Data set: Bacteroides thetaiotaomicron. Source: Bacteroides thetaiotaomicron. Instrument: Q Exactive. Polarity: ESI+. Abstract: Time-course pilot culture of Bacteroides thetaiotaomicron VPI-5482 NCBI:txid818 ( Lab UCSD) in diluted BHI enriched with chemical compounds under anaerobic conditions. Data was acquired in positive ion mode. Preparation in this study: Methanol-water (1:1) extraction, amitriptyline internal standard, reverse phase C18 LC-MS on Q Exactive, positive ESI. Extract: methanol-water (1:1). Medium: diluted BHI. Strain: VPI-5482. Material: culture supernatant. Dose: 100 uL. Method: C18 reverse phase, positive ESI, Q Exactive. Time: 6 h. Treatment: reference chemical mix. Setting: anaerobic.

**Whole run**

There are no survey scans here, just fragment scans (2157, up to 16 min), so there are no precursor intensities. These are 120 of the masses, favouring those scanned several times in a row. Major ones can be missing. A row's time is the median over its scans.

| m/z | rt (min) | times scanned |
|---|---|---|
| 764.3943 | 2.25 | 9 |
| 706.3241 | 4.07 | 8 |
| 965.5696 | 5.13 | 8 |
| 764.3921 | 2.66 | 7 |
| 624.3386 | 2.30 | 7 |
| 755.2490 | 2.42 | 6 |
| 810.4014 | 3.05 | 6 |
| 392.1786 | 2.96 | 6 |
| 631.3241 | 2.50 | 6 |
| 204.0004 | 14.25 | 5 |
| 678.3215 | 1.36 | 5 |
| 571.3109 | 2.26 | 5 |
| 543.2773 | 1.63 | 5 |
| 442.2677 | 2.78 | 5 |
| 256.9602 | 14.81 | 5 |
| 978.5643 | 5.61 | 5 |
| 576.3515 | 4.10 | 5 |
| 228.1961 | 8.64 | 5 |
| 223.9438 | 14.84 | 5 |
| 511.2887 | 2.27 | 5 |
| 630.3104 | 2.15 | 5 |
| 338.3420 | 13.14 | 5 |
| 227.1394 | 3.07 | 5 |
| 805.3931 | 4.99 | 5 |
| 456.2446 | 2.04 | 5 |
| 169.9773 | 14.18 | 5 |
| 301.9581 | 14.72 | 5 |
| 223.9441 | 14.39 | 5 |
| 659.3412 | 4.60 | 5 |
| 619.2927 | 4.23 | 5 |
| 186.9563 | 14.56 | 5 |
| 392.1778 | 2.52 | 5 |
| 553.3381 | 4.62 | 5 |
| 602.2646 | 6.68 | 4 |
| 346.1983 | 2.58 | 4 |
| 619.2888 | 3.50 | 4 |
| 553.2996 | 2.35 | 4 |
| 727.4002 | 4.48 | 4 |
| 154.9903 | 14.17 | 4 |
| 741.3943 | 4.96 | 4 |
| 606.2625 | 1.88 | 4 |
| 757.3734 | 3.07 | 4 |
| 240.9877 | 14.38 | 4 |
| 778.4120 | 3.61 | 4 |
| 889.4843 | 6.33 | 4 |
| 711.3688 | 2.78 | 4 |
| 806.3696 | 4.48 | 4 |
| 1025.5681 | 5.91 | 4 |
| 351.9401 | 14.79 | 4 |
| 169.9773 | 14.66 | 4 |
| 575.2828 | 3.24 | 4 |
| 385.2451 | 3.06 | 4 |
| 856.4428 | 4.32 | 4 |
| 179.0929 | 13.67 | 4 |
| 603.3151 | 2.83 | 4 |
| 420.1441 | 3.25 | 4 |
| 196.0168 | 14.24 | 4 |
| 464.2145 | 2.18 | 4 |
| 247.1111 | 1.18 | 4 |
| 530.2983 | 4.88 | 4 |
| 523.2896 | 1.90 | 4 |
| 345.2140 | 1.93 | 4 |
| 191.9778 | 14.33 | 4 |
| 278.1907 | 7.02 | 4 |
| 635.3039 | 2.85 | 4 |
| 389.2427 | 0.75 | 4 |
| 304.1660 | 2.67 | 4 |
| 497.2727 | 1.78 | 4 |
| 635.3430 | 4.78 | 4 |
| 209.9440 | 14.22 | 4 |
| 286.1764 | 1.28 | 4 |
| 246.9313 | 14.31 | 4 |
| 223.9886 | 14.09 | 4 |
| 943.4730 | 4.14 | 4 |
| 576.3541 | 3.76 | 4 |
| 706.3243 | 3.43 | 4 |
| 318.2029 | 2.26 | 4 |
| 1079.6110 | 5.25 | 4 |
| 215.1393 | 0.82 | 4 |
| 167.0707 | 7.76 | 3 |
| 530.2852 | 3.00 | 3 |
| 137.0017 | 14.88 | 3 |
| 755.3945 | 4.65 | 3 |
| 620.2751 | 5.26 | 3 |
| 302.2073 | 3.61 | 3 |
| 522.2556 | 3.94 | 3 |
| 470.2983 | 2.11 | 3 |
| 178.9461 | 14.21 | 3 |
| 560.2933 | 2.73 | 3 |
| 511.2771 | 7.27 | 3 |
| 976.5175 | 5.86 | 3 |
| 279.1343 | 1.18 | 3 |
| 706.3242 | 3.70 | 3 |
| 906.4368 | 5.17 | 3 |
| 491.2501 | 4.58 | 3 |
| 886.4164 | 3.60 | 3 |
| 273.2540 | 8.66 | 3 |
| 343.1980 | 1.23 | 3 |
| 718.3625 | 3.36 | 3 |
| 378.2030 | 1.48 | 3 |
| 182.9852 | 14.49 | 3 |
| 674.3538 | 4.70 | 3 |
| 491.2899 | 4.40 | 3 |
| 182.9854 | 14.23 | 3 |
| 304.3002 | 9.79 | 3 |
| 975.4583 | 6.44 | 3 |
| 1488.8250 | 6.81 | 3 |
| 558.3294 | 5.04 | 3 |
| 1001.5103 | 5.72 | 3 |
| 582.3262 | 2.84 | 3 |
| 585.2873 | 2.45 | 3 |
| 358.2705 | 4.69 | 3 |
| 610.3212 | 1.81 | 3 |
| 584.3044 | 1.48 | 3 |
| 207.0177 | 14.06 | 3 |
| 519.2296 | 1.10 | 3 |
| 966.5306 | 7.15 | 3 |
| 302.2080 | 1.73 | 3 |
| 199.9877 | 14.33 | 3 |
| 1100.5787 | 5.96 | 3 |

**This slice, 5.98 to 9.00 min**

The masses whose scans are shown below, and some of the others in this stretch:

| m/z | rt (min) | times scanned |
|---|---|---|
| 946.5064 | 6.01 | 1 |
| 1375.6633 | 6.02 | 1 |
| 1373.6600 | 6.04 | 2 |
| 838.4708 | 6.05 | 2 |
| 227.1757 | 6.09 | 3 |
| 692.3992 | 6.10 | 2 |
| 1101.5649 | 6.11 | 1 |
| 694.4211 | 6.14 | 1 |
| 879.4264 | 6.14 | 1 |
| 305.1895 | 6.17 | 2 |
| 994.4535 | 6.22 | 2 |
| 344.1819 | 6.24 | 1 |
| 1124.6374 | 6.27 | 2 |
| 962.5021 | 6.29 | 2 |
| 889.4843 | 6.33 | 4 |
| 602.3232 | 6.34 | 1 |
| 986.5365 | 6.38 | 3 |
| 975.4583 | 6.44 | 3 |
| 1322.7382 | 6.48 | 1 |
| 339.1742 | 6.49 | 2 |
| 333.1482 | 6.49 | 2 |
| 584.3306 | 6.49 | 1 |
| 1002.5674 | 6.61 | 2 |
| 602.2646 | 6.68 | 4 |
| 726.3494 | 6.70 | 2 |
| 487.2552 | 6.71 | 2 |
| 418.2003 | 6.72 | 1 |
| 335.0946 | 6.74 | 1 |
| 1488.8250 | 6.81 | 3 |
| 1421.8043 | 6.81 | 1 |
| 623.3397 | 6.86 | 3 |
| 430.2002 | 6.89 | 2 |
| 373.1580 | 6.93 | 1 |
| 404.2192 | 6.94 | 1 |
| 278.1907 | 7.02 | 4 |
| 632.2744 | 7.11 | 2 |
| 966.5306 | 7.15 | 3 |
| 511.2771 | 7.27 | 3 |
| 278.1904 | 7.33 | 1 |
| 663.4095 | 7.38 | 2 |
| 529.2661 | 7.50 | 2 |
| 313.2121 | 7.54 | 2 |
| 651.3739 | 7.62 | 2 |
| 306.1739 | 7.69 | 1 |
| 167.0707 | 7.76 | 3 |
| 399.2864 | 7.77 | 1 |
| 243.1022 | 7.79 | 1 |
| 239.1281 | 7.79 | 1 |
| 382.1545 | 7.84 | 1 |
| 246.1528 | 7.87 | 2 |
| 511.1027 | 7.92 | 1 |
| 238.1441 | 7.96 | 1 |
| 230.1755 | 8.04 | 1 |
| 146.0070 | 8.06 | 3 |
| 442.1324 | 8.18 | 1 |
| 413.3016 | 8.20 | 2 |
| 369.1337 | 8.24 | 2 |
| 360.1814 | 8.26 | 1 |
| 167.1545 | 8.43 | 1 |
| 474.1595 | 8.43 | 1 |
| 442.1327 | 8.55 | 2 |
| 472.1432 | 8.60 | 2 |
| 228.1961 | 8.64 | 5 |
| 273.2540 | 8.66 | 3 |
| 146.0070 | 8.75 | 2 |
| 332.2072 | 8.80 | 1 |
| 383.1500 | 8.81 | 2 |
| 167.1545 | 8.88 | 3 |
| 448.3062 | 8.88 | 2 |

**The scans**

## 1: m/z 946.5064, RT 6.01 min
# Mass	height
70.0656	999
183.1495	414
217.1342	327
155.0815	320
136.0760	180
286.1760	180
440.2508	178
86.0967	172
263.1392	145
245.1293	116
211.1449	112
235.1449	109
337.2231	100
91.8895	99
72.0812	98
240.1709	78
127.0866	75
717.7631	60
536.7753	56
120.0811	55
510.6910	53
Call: C48H68N9O11+; most likely C48H67N9O11 as [M+H]+. No structure assigned. (p = 0.77).
Peaks:
  70.0656 C4H8N+
  72.0812 C4H10N+
  86.0967 C5H12N+
  120.0811 C8H10N+
  127.0866 C6H11N2O+
  136.0760 C8H10NO+
  155.0815 C7H11N2O2+
  183.1495 C10H19N2O+
  211.1449 C11H19N2O2+
  217.1342 C13H17N2O+
  235.1449 C13H19N2O2+
  240.1709 C12H22N3O2+
  245.1293 C14H17N2O2+
  263.1392 C14H19N2O3+
  286.1760 C13H24N3O4+

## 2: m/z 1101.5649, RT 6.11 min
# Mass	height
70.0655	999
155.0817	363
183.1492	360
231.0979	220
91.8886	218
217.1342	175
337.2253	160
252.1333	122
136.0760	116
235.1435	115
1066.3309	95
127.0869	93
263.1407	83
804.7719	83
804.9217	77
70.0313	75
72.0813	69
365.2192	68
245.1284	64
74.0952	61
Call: Small ions: 155.0817 C7H11N2O2+, 136.0760 C8H10NO+, 127.0869 C6H11N2O+, 72.0813 C4H10N+, 70.0655 C4H8N+. Formula: undetermined. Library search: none.

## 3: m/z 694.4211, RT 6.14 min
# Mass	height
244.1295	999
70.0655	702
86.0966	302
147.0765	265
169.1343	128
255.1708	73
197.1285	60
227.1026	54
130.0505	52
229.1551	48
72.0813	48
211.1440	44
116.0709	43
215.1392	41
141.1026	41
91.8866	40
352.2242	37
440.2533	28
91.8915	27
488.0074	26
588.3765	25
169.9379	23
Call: Small ions: 147.0765 C5H11N2O3+, 86.0966 C5H12N+, 70.0655 C4H8N+. Formula: undetermined. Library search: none.

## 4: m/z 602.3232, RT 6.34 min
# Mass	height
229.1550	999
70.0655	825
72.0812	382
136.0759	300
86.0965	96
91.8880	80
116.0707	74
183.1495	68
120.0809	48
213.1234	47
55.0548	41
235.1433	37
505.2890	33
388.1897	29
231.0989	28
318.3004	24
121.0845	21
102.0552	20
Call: Small ions: 136.0759 C8H10NO+, 116.0707 C5H10NO2+, 86.0965 C5H12N+, 72.0812 C4H10N+, 70.0655 C4H8N+. Formula: undetermined. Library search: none.

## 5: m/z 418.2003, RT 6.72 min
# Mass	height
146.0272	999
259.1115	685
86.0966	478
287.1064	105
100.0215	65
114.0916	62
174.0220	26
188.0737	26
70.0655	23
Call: Small ions: 114.0916 C6H12NO+, 86.0966 C5H12N+. Formula: undetermined. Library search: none.

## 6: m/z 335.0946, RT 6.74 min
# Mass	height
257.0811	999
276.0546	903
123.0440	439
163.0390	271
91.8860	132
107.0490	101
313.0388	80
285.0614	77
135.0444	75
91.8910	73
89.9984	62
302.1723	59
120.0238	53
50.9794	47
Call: Best ion formula, uncertain: C17H19O5S+. (p = 0.61).
Peaks:
  107.0490 C7H7O+
  123.0440 C7H7O2+
  135.0444 C8H7O2+
  163.0390 C9H7O3+
  257.0811 C15H13O4+
Ranked candidates for C17H18O5S [M+H]+:
  OCCSC1c2ccc(O)cc2OC(c2ccc(O)cc2)C1O (in silico), p=16%
  not listed, p=84%

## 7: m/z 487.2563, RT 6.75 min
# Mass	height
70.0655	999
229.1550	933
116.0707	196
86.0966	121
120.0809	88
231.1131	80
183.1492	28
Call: Ion formula C25H35N4O6+; adduct and structure open. (p = 0.99).
Peaks:
  70.0655 C4H8N+
  86.0966 C5H12N+
  116.0707 C5H10NO2+
  120.0809 C8H10N+
  229.1550 C11H21N2O3+
  231.1131 C13H15N2O2+

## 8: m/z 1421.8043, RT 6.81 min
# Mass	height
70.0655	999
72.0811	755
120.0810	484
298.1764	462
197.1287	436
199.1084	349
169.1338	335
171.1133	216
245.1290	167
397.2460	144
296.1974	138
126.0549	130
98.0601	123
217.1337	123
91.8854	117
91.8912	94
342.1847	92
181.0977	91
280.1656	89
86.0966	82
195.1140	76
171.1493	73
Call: Small ions: 171.1493 C9H19N2O+, 171.1133 C8H15N2O2+, 169.1338 C9H17N2O+, 126.0549 C6H8NO2+, 120.0810 C8H10N+, 98.0601 C5H8NO+, 86.0966 C5H12N+, 72.0811 C4H10N+, 70.0655 C4H8N+. Formula: undetermined. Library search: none.

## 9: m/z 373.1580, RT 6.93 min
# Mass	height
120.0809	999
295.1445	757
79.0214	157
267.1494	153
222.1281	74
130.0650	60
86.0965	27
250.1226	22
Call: Ranked ion formulas (unconfirmed): C20H25N2O3S+, score 0.55. Top candidate: [M+H]+ of C20H24N2O3S. Under C20H25N2O3S+: assigned product ions: 295.1445 C18H19N2O2+, 267.1494 C17H19N2O+, 222.1281 C16H16N+, 130.0650 C9H8N+, 120.0809 C8H10N+, 79.0214 C2H7OS+. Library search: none.

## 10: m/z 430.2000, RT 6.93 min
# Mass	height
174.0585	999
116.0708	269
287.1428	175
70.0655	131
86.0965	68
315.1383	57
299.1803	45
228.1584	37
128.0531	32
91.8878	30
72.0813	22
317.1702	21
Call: C19H32N3O6S+; most likely C19H31N3O6S as [M+H]+. No structure assigned. (p = 0.98).
Peaks:
  70.0655 C4H8N+
  86.0965 C5H12N+
  116.0708 C5H10NO2+
  174.0585 C7H12NO2S+
  287.1428 C13H23N2O3S+
  315.1383 C14H23N2O4S+

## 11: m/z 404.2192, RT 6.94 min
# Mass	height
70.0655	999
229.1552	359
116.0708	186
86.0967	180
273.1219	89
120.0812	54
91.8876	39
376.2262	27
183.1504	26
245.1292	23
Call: C21H30N3O5+; most likely C21H29N3O5 as [M+H]+. No structure assigned. (p = 0.72).
Peaks:
  70.0655 C4H8N+
  86.0967 C5H12N+
  116.0708 C5H10NO2+
  120.0812 C8H10N+
  229.1552 C11H21N2O3+

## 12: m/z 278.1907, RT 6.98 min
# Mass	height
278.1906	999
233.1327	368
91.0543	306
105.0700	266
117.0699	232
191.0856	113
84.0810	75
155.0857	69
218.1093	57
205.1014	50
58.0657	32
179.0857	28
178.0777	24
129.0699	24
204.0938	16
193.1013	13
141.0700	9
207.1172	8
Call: C20H23N, seen as [M+H]+. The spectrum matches Amitriptyline, CN(C)CCC=C1c2ccccc2CCc2ccccc21 (MSI level 2).
Peaks:
  58.0657 C3H8N+ dimethyliminium
  84.0810 C5H10N+
  91.0543 C7H7+ benzyl/tropylium
  105.0700 C8H9+
  117.0699 C9H9+
  129.0699 C10H9+
  141.0700 C11H9+
  155.0857 C12H11+
  179.0857 C14H11+
  191.0856 C15H11+
  193.1013 C15H13+
  205.1014 C16H13+
  207.1172 C16H15+
  218.1093 C17H14+•
  233.1327 C18H17+
  278.1906 precursor

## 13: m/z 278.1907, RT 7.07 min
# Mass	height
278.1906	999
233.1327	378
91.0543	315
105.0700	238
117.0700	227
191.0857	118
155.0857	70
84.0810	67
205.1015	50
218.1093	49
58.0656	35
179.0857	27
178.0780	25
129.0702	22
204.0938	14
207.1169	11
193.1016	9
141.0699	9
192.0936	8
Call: Level 2: Amitriptyline | C20H23N | [M+H]+ | CN(C)CCC=C1c2ccccc2CCc2ccccc21.
Peaks:
  58.0656 C3H8N+ dimethyliminium
  84.0810 C5H10N+
  91.0543 C7H7+ benzyl/tropylium
  105.0700 C8H9+
  117.0700 C9H9+
  129.0702 C10H9+
  141.0699 C11H9+
  155.0857 C12H11+
  179.0857 C14H11+
  191.0857 C15H11+
  193.1016 C15H13+
  205.1015 C16H13+
  207.1169 C16H15+
  218.1093 C17H14+•
  233.1327 C18H17+
  278.1906 precursor

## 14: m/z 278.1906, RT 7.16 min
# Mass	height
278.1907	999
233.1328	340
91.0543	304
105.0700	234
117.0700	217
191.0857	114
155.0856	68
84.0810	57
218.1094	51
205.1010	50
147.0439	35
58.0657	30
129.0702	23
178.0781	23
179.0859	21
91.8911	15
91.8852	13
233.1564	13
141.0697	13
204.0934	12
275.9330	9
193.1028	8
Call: Neutral formula C20H23N ([M+H]+); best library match Amitriptyline, SMILES C(C=C1c2ccccc2CCc2ccccc21)CN(C)C.
Peaks:
  58.0657 C3H8N+ dimethyliminium
  84.0810 C5H10N+
  91.0543 C7H7+ benzyl/tropylium
  105.0700 C8H9+
  117.0700 C9H9+
  129.0702 C10H9+
  155.0856 C12H11+
  179.0859 C14H11+
  191.0857 C15H11+
  205.1010 C16H13+
  218.1094 C17H14+•
  233.1328 C18H17+
  278.1907 precursor

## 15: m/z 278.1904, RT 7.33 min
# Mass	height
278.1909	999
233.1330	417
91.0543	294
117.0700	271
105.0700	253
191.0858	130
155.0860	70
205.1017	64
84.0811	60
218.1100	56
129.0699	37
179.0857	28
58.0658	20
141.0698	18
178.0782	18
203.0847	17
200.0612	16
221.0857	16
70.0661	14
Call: Amitriptyline, C20H23N, [M+H]+, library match (level 2). SMILES CN(C)CCC=C1c2ccccc2CCc2ccccc21.
Peaks:
  58.0658 C3H8N+ dimethyliminium
  84.0811 C5H10N+
  91.0543 C7H7+ benzyl/tropylium
  105.0700 C8H9+
  117.0700 C9H9+
  129.0699 C10H9+
  141.0698 C11H9+
  155.0860 C12H11+
  179.0857 C14H11+
  191.0858 C15H11+
  205.1017 C16H13+
  218.1100 C17H14+•
  233.1330 C18H17+
  278.1909 precursor

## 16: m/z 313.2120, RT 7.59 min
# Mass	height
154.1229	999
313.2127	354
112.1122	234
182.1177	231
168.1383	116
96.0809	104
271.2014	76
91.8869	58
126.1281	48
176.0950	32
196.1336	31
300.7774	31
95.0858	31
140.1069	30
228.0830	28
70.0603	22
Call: C16H29N2O4+; most likely C16H28N2O4 as [M+H]+. No structure assigned. (p = 0.93).
Peaks:
  96.0809 C6H10N+
  112.1122 C7H14N+
  126.1281 C8H16N+
  154.1229 C9H16NO+
  168.1383 C10H18NO+
  182.1177 C10H16NO2+
  271.2014 C14H27N2O3+
  313.2127 precursor

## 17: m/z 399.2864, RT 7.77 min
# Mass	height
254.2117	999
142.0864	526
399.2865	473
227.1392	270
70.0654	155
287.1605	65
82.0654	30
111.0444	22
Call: Best ion formula, uncertain: C21H39N2O5+. (p = 0.60).
Peaks:
  70.0654 C4H8N+
  142.0864 C7H12NO2+
  227.1392 C11H19N2O3+
  254.2117 C15H28NO2+
  287.1605 C13H23N2O5+
  399.2865 precursor

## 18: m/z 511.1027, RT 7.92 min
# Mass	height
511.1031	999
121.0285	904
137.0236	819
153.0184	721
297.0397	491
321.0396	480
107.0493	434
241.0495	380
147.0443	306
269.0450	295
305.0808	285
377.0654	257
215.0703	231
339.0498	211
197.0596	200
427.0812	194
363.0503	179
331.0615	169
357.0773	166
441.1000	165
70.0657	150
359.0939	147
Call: Small ions: 107.0493 C7H7O+, 70.0657 C4H8N+. Formula: undetermined. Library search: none.

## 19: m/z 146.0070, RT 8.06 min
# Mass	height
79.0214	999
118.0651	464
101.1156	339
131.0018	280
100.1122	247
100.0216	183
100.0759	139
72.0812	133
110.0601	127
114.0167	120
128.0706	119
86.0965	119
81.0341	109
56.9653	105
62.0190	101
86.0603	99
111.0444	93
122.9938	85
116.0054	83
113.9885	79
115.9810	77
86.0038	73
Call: Formula: undetermined. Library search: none.

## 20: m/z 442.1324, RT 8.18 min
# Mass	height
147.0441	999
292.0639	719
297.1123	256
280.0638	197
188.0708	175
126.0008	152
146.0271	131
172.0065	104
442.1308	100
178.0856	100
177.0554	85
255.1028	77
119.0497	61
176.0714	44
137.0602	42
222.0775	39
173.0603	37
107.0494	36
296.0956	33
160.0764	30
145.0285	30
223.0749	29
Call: C23H24NO6S+; most likely C23H23NO6S as [M+H]+. No structure assigned. (p = 0.91).
Peaks:
  119.0497 C8H7O+
  126.0008 C5H4NOS+
  137.0602 C8H9O2+
  146.0271 C5H8NO2S+
  147.0441 C9H7O2+
  172.0065 C6H6NO3S+
  176.0714 C10H10NO2+
  177.0554 C10H9O3+
  178.0856 C10H12NO2+
  188.0708 C11H10NO2+
  255.1028 C16H15O3+
  280.0638 C13H14NO4S+
  292.0639 C14H14NO4S+
  297.1123 C18H17O4+
  442.1308 precursor

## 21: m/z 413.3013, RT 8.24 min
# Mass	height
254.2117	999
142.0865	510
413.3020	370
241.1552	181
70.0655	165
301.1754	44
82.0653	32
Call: Level 4: C22H40N2O5 | [M+H]+.
Peaks:
  70.0655 C4H8N+
  142.0865 C7H12NO2+
  241.1552 C12H21N2O3+
  254.2117 C15H28NO2+
  301.1754 C14H25N2O5+
  413.3020 precursor

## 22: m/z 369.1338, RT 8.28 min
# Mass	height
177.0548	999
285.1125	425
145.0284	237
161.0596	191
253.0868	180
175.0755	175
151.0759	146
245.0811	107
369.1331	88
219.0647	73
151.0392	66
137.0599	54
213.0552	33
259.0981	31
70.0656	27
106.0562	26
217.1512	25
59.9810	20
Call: curcumin, C21H20O6, [M+H]+, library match (level 2). SMILES COc1cc(C=CC(=O)CC(=O)C=Cc2ccc(O)c(OC)c2)ccc1O Ambiguous: COc1cc(C=CC(=O)C=C(O)C=Cc2ccc(O)c(OC)c2)ccc1O fits too.
Peaks:
  137.0599 C8H9O2+
  145.0284 C9H5O2+
  151.0392 C8H7O3+
  151.0759 C9H11O2+
  161.0596 C10H9O2+
  175.0755 C11H11O2+
  177.0548 C10H9O3+
  213.0552 C13H9O3+
  219.0647 C12H11O4+
  245.0811 C14H13O4+
  253.0868 C16H13O3+
  285.1125 C17H17O4+
  369.1331 precursor

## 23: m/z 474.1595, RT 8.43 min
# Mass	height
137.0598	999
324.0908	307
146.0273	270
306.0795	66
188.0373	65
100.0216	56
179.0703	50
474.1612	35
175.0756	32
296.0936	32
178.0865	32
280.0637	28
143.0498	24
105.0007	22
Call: Small ions: 137.0598 C8H9O2+. Ranked ion formulas (unconfirmed): C24H28NO7S+, score 0.40. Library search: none.

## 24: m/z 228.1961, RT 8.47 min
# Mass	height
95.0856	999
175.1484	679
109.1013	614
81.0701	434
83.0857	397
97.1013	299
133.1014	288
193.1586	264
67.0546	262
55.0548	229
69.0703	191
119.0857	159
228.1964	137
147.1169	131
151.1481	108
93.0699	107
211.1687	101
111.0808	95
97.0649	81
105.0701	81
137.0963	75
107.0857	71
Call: Ion formula C13H26NO2+; adduct and structure open. (p = 1.00).
Peaks:
  55.0548 C4H7+
  67.0546 C5H7+
  69.0703 C5H9+
  81.0701 C6H9+
  83.0857 C6H11+
  93.0699 C7H9+
  95.0856 C7H11+
  97.0649 C6H9O+
  97.1013 C7H13+
  105.0701 C8H9+
  107.0857 C8H11+
  109.1013 C8H13+
  111.0808 C7H11O+
  119.0857 C9H11+
  133.1014 C10H13+
  147.1169 C11H15+
  151.1481 C11H19+
  175.1484 C13H19+
  193.1586 C13H21O+
  211.1687 C13H23O2+
  228.1964 precursor

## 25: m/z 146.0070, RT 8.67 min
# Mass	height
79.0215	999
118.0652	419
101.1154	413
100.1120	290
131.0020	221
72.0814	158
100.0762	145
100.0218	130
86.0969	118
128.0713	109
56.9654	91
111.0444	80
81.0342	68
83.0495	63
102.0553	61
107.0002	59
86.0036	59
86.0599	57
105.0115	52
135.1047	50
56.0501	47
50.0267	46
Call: Formula: undetermined. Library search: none.

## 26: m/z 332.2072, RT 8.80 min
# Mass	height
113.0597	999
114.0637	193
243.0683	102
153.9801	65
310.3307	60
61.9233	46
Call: Small ions: 113.0597 C6H9O2+. Ranked ion formulas (unconfirmed): C16H30NO6+, score 0.16. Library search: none.

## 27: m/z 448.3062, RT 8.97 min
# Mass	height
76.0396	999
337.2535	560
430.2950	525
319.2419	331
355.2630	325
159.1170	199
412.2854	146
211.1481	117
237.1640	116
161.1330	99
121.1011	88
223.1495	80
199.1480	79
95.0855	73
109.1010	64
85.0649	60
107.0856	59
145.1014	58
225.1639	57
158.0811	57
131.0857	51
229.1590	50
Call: Ion formula C26H42NO5+; adduct and structure open. (p = 0.98). Likely class: Steroids and steroid derivatives. This scan alone may not settle the call.
Peaks:
  76.0396 C2H6NO2+
  85.0649 C5H9O+
  95.0855 C7H11+
  107.0856 C8H11+
  109.1010 C8H13+
  121.1011 C9H13+
  131.0857 C10H11+
  145.1014 C11H13+
  158.0811 C7H12NO3+
  159.1170 C12H15+
  161.1330 C12H17+
  199.1480 C15H19+
  211.1481 C16H19+
  225.1639 C17H21+
  229.1590 C16H21O+
  237.1640 C18H21+
  319.2419 C24H31+
  337.2535 C24H33O+
  355.2630 C24H35O2+
  412.2854 C26H38NO3+
  430.2950 C26H40NO4+

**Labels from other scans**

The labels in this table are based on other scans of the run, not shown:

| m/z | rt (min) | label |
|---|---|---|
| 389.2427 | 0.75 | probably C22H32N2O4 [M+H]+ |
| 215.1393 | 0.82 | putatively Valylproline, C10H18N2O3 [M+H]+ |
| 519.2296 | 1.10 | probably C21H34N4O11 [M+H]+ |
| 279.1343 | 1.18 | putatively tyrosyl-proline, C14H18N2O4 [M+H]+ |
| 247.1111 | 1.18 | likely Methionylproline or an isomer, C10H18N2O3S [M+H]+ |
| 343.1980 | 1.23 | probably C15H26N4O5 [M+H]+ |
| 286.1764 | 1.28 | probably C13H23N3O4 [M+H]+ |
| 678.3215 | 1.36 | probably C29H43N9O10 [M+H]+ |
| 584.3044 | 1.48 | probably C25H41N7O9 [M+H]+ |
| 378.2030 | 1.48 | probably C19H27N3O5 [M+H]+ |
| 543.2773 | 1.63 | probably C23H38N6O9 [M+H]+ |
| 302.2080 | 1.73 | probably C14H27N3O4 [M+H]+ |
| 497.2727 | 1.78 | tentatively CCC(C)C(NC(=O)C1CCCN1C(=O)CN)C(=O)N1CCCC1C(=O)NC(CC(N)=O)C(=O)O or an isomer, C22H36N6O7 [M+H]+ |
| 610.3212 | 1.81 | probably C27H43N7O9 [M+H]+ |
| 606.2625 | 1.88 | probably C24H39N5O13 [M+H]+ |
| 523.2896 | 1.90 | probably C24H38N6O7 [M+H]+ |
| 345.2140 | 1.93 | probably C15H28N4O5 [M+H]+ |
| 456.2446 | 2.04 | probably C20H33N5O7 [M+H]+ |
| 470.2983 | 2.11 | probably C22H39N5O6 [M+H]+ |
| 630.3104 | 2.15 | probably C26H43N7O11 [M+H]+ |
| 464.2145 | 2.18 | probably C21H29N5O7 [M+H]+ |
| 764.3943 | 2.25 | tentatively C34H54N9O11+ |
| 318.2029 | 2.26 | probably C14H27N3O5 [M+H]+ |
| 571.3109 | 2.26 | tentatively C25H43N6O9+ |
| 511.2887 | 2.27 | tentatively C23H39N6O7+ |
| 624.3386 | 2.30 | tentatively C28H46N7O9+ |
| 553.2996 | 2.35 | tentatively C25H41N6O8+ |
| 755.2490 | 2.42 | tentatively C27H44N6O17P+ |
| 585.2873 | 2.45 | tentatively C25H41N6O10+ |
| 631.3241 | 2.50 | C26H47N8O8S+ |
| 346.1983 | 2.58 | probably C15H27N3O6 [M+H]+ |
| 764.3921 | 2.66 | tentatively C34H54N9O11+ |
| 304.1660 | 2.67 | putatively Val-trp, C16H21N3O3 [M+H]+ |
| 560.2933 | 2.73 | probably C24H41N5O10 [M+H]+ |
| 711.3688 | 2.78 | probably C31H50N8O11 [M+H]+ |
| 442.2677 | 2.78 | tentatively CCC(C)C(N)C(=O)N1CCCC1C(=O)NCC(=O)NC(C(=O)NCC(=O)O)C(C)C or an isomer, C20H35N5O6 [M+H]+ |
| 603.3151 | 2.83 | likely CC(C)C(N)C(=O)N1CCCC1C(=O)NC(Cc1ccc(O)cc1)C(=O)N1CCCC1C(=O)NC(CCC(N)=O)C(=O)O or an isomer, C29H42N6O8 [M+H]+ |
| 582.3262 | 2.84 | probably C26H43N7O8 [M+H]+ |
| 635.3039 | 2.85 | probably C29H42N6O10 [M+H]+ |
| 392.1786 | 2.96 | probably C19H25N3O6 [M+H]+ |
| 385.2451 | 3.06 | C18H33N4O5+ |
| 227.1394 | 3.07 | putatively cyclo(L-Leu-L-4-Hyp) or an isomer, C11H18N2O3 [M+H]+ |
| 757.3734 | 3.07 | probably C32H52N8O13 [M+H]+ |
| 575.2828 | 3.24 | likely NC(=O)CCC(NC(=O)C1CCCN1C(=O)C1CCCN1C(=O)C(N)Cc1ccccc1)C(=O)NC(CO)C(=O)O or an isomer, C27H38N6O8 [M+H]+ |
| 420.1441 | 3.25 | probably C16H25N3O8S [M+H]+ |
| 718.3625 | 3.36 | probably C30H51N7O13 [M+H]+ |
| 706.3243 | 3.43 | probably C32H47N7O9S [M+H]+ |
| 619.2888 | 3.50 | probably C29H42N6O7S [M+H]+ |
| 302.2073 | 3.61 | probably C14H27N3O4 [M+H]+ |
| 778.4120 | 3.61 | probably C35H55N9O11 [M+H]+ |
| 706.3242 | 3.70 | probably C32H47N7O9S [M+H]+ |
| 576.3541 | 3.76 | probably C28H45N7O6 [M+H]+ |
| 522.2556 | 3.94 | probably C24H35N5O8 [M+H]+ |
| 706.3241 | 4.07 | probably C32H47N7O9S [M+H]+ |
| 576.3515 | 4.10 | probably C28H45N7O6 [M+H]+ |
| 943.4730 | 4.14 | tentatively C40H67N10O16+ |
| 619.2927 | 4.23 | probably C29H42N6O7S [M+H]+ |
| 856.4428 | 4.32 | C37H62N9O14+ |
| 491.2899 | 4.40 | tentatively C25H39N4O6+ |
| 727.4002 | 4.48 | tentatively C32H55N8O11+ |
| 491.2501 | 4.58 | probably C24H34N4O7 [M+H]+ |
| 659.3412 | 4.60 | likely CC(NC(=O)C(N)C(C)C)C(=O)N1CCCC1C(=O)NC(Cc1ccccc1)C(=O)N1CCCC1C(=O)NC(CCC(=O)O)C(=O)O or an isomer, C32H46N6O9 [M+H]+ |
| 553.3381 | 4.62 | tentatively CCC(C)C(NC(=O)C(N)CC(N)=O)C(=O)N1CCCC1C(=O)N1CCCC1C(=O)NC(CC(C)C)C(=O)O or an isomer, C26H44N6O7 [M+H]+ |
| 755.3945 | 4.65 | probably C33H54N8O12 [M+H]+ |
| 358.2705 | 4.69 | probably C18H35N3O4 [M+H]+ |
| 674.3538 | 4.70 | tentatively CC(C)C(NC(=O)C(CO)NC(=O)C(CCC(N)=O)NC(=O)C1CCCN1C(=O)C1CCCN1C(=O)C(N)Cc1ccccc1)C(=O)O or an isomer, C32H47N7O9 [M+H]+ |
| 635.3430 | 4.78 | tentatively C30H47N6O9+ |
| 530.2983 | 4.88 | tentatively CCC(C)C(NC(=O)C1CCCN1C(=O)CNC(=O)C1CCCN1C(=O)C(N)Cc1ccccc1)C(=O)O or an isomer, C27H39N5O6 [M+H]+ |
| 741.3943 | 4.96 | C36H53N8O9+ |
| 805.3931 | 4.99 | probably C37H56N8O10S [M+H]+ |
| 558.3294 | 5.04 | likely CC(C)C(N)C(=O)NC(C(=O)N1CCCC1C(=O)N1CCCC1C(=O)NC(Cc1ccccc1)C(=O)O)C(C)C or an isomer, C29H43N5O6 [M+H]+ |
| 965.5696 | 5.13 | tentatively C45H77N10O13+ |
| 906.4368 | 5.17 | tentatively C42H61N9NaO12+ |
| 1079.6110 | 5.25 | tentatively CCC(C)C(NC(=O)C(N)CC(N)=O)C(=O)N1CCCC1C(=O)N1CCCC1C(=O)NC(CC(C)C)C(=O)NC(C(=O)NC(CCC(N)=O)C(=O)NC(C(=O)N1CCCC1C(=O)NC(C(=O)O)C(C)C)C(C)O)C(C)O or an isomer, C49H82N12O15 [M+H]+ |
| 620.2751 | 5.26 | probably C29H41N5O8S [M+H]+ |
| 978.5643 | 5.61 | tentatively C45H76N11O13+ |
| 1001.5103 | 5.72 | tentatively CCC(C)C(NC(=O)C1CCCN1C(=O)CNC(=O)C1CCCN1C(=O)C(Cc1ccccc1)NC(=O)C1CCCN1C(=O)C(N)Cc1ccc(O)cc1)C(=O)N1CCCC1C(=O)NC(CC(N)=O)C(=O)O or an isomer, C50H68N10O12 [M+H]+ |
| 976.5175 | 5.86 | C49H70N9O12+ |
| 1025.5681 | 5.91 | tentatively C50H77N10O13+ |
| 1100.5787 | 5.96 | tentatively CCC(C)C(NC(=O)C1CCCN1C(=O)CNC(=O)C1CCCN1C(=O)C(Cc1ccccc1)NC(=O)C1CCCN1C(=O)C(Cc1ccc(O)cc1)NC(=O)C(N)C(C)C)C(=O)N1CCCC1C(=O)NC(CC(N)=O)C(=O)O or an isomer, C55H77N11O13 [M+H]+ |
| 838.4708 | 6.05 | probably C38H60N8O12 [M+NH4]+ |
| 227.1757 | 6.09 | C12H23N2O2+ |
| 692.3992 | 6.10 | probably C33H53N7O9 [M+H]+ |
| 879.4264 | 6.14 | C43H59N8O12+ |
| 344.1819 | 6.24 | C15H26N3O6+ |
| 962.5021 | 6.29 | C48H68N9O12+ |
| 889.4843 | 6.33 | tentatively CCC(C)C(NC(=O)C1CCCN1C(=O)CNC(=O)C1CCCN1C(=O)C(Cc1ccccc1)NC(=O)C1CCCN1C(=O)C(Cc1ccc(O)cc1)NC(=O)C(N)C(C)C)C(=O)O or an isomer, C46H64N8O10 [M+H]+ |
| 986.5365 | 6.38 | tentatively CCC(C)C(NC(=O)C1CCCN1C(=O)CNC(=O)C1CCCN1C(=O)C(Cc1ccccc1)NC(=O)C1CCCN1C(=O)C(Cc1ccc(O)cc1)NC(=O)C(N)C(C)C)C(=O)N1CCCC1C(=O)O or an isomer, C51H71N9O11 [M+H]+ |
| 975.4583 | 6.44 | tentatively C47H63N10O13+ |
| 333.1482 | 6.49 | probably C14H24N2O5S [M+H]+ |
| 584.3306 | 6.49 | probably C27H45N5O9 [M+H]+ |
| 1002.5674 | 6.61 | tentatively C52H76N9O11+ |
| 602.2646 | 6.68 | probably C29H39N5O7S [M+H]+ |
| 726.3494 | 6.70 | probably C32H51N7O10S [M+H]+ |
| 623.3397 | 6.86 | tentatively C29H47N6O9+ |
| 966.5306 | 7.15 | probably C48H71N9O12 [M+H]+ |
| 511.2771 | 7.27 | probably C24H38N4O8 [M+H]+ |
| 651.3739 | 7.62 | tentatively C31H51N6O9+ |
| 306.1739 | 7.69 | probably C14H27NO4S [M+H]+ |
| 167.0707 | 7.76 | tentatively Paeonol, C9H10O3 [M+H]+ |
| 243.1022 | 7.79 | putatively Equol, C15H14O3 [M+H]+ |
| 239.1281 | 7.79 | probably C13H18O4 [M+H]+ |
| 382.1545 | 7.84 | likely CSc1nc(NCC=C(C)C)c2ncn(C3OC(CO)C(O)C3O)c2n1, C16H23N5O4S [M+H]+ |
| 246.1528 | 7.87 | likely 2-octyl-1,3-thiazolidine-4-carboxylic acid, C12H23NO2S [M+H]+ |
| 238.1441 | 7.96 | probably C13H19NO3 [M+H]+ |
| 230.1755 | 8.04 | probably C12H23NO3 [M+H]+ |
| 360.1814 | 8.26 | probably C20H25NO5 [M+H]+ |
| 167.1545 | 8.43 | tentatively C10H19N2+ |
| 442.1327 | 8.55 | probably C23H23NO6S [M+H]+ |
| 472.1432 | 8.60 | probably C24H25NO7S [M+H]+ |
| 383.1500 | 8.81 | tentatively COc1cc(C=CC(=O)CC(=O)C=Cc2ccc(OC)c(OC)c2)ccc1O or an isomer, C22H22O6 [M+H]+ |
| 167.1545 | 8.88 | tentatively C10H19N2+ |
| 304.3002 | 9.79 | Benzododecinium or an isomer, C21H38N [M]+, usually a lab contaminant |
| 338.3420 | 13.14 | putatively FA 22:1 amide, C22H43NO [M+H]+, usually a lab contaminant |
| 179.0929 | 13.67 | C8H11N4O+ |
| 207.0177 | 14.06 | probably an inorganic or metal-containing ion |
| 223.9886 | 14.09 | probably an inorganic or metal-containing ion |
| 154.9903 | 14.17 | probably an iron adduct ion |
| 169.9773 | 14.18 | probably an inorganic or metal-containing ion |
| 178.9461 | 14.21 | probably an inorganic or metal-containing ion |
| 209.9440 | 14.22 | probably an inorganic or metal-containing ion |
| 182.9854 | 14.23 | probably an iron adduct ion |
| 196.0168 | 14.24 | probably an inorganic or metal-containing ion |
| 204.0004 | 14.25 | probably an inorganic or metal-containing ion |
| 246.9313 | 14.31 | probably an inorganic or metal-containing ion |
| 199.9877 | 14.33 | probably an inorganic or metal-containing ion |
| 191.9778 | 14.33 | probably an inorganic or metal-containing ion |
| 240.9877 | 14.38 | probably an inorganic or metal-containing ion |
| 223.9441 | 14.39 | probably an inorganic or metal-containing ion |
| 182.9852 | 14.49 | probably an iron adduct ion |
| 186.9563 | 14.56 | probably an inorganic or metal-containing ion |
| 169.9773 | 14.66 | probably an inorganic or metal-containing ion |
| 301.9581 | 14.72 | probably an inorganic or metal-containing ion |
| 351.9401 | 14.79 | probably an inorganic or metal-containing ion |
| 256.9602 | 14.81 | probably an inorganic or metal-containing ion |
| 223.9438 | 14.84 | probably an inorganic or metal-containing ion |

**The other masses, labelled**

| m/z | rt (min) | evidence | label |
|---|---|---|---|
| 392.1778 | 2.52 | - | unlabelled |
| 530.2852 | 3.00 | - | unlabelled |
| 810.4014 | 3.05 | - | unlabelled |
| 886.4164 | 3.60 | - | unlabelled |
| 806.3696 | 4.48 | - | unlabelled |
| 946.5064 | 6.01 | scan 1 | probably C48H67N9O11 [M+H]+ |
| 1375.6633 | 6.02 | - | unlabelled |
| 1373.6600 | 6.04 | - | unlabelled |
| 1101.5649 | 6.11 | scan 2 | unlabelled |
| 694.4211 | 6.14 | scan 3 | unlabelled |
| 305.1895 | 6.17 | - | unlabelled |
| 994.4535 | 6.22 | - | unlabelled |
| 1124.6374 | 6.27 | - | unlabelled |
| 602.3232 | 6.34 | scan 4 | unlabelled |
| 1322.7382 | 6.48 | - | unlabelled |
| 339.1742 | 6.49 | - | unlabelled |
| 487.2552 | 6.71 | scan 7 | C25H35N4O6+ |
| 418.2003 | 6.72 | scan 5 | unlabelled |
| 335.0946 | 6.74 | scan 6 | tentatively C17H19O5S+ |
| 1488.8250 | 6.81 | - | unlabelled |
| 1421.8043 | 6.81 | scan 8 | unlabelled |
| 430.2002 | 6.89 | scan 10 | probably C19H31N3O6S [M+H]+ |
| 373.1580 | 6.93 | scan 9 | unlabelled |
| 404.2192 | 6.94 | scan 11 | probably C21H29N3O5 [M+H]+ |
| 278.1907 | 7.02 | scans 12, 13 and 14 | putatively Amitriptyline, C20H23N [M+H]+ |
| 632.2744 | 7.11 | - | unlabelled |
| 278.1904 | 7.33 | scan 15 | putatively Amitriptyline, C20H23N [M+H]+ |
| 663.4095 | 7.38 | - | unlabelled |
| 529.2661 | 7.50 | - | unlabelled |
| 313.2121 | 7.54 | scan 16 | probably C16H28N2O4 [M+H]+ |
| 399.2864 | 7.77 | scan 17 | tentatively C21H39N2O5+ |
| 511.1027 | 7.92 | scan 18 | unlabelled |
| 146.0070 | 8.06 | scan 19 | unlabelled |
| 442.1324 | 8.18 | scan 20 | probably C23H23NO6S [M+H]+ |
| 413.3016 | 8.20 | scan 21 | probably C22H40N2O5 [M+H]+ |
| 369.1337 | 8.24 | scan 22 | putatively curcumin or an isomer, C21H20O6 [M+H]+ |
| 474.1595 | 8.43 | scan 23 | unlabelled |
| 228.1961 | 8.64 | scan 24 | C13H26NO2+ |
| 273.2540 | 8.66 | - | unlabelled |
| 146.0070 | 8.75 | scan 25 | unlabelled |
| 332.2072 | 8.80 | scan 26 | unlabelled |
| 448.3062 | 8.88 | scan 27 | probably C26H42NO5+ |
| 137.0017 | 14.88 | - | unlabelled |